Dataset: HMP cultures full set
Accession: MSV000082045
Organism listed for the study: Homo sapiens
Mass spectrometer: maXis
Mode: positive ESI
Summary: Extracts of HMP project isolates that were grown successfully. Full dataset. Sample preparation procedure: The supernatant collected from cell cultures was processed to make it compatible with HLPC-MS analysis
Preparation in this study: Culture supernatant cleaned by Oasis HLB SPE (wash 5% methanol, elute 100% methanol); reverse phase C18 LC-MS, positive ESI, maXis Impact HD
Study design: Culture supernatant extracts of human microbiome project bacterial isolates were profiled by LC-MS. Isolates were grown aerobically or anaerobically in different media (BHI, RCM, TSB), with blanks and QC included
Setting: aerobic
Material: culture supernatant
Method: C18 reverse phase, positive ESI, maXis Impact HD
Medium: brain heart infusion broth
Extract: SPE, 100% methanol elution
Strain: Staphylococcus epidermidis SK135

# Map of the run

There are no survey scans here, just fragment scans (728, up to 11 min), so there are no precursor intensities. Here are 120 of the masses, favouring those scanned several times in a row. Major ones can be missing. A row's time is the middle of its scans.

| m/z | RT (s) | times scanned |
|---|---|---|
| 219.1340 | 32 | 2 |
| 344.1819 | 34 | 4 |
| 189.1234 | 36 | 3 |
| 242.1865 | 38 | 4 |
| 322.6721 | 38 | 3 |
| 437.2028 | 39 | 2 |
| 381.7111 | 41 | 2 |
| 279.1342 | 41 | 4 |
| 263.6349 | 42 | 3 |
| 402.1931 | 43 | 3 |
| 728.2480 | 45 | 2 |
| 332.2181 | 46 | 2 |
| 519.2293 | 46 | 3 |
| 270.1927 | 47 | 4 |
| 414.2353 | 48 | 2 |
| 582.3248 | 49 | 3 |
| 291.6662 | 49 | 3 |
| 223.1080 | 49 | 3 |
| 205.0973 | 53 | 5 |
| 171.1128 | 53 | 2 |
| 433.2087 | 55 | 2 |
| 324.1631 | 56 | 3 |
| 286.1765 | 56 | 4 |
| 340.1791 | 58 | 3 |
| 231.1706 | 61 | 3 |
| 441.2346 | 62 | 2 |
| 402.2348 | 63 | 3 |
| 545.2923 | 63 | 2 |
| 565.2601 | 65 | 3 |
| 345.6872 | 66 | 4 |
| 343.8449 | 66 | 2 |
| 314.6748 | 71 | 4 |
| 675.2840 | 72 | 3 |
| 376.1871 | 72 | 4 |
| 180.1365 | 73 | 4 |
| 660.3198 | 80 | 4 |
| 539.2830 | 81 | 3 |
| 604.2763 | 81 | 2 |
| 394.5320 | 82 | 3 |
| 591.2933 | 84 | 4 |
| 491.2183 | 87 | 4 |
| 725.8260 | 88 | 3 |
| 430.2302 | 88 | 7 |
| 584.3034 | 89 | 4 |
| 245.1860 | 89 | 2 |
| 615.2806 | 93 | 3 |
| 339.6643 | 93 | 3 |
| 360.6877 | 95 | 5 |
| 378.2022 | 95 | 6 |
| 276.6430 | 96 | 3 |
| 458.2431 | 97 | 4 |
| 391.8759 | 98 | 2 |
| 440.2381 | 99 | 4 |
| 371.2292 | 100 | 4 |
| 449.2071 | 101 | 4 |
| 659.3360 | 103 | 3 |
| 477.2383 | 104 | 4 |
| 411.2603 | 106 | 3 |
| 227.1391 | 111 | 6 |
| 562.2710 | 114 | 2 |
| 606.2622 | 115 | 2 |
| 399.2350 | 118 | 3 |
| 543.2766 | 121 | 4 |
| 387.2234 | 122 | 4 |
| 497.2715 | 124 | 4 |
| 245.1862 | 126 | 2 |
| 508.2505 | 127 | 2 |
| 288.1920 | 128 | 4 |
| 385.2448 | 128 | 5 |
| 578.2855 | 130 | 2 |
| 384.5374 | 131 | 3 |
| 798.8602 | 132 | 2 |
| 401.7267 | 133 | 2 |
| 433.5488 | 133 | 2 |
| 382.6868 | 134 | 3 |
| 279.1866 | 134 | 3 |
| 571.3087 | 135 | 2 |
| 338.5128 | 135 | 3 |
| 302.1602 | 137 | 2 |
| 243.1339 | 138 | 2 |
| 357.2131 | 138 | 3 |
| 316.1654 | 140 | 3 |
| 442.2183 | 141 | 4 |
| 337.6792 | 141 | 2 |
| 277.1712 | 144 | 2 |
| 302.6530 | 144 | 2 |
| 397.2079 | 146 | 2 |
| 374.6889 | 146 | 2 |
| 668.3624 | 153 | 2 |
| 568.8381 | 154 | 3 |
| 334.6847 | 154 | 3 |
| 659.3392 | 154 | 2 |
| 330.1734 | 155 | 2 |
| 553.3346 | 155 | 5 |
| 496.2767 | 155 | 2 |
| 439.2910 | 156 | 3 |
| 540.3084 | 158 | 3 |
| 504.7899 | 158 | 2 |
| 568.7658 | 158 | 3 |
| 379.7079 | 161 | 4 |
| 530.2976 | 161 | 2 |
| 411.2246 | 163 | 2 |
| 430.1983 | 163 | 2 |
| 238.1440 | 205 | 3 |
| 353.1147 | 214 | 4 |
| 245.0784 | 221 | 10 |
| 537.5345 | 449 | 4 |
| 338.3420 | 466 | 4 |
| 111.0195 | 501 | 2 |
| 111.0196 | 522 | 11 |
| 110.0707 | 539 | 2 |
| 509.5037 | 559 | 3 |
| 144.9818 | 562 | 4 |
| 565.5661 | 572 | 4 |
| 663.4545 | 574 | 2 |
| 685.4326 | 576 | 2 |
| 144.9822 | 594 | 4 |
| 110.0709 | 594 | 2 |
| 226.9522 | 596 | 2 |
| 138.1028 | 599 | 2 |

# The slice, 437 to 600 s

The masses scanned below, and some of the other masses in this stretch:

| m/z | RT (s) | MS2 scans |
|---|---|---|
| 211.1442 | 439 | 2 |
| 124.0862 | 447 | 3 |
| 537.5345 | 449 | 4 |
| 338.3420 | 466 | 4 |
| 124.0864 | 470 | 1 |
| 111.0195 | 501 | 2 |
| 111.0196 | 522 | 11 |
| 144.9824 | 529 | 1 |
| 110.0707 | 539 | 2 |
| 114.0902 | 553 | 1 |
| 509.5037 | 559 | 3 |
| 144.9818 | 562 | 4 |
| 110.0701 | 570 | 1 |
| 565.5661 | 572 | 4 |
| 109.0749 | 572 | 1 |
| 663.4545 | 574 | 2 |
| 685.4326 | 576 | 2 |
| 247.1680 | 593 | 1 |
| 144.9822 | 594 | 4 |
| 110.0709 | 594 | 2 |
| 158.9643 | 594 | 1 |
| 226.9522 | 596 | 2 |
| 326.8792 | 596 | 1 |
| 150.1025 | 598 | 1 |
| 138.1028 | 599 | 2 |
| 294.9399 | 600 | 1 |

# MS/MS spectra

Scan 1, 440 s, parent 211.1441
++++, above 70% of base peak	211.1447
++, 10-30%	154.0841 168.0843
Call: Composition C11H19N2O2+; not identified further. A better scan would help confirm this.

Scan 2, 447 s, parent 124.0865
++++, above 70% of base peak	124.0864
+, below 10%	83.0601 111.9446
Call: Best ion formula, uncertain: C6H10N3+. A better scan would help confirm this.
Annotated peaks:
124.0864 precursor
83.0601 C4H7N2+ loss of C2H3N

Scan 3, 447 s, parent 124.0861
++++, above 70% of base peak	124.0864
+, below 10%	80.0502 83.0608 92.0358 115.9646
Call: Best ion formula, uncertain: C6H10N3+.
Annotated peaks:
124.0864 precursor
92.0358 C5H4N2+•
83.0608 C4H7N2+ loss of C2H3N
80.0502 C5H6N+ loss of CH4N2

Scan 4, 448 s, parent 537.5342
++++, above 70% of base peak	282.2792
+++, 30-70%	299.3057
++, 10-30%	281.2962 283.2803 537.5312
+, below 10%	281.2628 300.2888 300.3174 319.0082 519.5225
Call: [M+H]+ of C34H68N2O2; a weak lead is N-[2-(hexadecanoylamino)ethyl]hexadecanamide, CCCCCCCCCCCCCCCC(=O)NCCNC(=O)CCCCCCCCCCCCCCC or something close to it. Likely class: Fatty Acyls.
Annotated peaks:
537.5312 precursor
519.5225 C34H67N2O+ loss of H2O
300.2888 C18H38NO2+
299.3057 C18H39N2O+
282.2792 C18H36NO+
281.2962 C18H37N2+

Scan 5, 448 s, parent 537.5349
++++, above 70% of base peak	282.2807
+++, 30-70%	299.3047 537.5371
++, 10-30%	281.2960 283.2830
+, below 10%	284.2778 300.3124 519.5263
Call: Composition C34H69N2O2+; not identified further. A better scan would help confirm this.

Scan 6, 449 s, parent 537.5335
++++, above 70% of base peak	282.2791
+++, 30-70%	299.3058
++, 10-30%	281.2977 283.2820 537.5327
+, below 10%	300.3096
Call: [M+H]+ of C34H68N2O2; a weak lead is N-[2-(hexadecanoylamino)ethyl]hexadecanamide, CCCCCCCCCCCCCCCC(=O)NCCNC(=O)CCCCCCCCCCCCCCC or something close to it. Likely class: Fatty Acyls. A better scan would help confirm this.
Annotated peaks:
537.5327 precursor
299.3058 C18H39N2O+
282.2791 C18H36NO+

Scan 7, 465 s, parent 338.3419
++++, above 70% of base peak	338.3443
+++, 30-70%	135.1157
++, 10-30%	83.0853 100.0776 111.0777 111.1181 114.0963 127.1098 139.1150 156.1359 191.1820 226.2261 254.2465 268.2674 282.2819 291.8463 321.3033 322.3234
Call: Small ions: 83.0853 C6H11+.

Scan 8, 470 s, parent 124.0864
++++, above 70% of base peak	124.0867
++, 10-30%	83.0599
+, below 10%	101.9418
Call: Composition C6H10N3+; not identified further. A better scan would help confirm this.
Annotated peaks:
124.0867 precursor
83.0599 C4H7N2+ loss of C2H3N

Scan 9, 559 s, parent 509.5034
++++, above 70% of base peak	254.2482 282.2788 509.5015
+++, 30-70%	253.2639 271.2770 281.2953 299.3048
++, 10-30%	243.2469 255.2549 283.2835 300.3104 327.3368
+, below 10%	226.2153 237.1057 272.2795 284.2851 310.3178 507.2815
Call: Ion C32H65N2O2+, likely [M+H]+ of C32H64N2O2; structure open.
Annotated peaks:
509.5015 precursor
327.3368 C20H43N2O+ loss of C12H22O
299.3048 C18H39N2O+
282.2788 C18H36NO+
281.2953 C18H37N2+
254.2482 C16H32NO+
253.2639 C16H33N2+
226.2153 C14H28NO+
Ranked candidates for C32H64N2O2 [M+H]+:
N-[2-(tetradecanoylamino)ethyl]hexadecanamide, CCCCCCCCCCCCCCCC(=O)NCCNC(=O)CCCCCCCCCCCCC, p=0.50
something else, p=0.50

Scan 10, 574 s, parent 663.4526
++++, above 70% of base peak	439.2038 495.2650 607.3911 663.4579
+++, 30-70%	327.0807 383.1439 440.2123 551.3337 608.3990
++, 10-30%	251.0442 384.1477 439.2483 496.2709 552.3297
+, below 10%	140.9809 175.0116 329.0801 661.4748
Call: Formula C42H63O4P, ion [M+H]+. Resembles Tris(2,4-di-tert-butylphenyl)phosphate (CC(C)(C)c1ccc(OP(=O)(Oc2ccc(C(C)(C)C)cc2C(C)(C)C)Oc2ccc(C(C)(C)C)cc2C(C)(C)C)c(C(C)(C)C)c1) but not peak for peak; possibly an isomer.
Annotated peaks:
663.4579 precursor
608.3990 C38H57O4P+•
607.3911 C38H56O4P+ loss of C4H8
495.2650 C30H40O4P+ loss of C12H24
440.2123 C26H33O4P+•
439.2038 C26H32O4P+

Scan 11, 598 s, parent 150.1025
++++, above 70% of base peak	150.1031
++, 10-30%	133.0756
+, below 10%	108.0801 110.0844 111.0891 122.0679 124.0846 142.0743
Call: Ion C8H12N3+, likely [M+H]+ of C8H11N3; structure open.
Annotated peaks:
150.1031 precursor
133.0756 C8H9N2+ loss of NH3
108.0801 C7H10N+ loss of CH2N2
Ranked candidates for C8H11N3 [M+H]+:
Cyprodinil-TP CGA 249287, Cc1cc(C2CC2)nc(N)n1, p=0.11
4,6a-dihydro-2H-cyclopenta[b]pyrrole-1-carboximidamide, N=C(N)N1CC=C2CC=CC21, p=0.06
cyclooct-6-ene-1,3,5-triimine, N=C1C=CCC(=N)CC(=N)C1, p=0.05
something else, p=0.78

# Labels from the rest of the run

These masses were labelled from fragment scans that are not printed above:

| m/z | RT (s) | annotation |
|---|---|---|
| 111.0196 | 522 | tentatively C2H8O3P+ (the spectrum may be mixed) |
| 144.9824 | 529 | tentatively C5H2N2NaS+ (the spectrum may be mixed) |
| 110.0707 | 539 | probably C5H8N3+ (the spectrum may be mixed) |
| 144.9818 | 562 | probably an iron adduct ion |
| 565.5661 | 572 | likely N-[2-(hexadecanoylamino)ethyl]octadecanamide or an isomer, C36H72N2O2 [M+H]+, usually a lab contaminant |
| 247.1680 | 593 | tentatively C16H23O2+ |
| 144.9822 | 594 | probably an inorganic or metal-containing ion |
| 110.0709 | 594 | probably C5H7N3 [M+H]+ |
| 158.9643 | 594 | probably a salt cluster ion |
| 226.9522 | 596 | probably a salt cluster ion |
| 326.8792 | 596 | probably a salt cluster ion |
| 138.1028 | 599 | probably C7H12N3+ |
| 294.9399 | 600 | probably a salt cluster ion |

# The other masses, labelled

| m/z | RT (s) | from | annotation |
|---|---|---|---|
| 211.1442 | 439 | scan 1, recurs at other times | probably C11H19N2O2+ (perhaps background, or a peak's tail) |
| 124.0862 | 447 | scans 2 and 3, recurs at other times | tentatively C6H10N3+ (perhaps background, or a peak's tail) |
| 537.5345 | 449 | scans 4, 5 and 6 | tentatively N-[2-(hexadecanoylamino)ethyl]hexadecanamide or an isomer, C34H68N2O2 [M+H]+, usually a lab contaminant |
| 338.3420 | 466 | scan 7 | unlabelled |
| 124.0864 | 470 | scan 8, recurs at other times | probably C6H10N3+ (perhaps background, or a peak's tail) |
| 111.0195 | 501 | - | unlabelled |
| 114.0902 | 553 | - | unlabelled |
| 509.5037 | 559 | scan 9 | probably C32H64N2O2 [M+H]+ |
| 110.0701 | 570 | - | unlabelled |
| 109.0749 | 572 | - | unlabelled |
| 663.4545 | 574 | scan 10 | tentatively Tris(2,4-di-tert-butylphenyl)phosphate or an isomer, C42H63O4P [M+H]+, usually a lab contaminant |
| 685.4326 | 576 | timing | probably [M+Na]+ of the molecule that gives 663.4545 (tentatively Tris(2,4-di-tert-butylphenyl)phosphate or an isomer), usually a lab contaminant |
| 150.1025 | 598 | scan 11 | probably C8H11N3 [M+H]+ |

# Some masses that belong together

- At 574 s, 2 masses probably come from one molecule, tentatively Tris(2,4-di-tert-butylphenyl)phosphate or an isomer (C42H63O4P), usually a lab contaminant: 663.4545 [M+H]+ and 685.4326 [M+Na]+.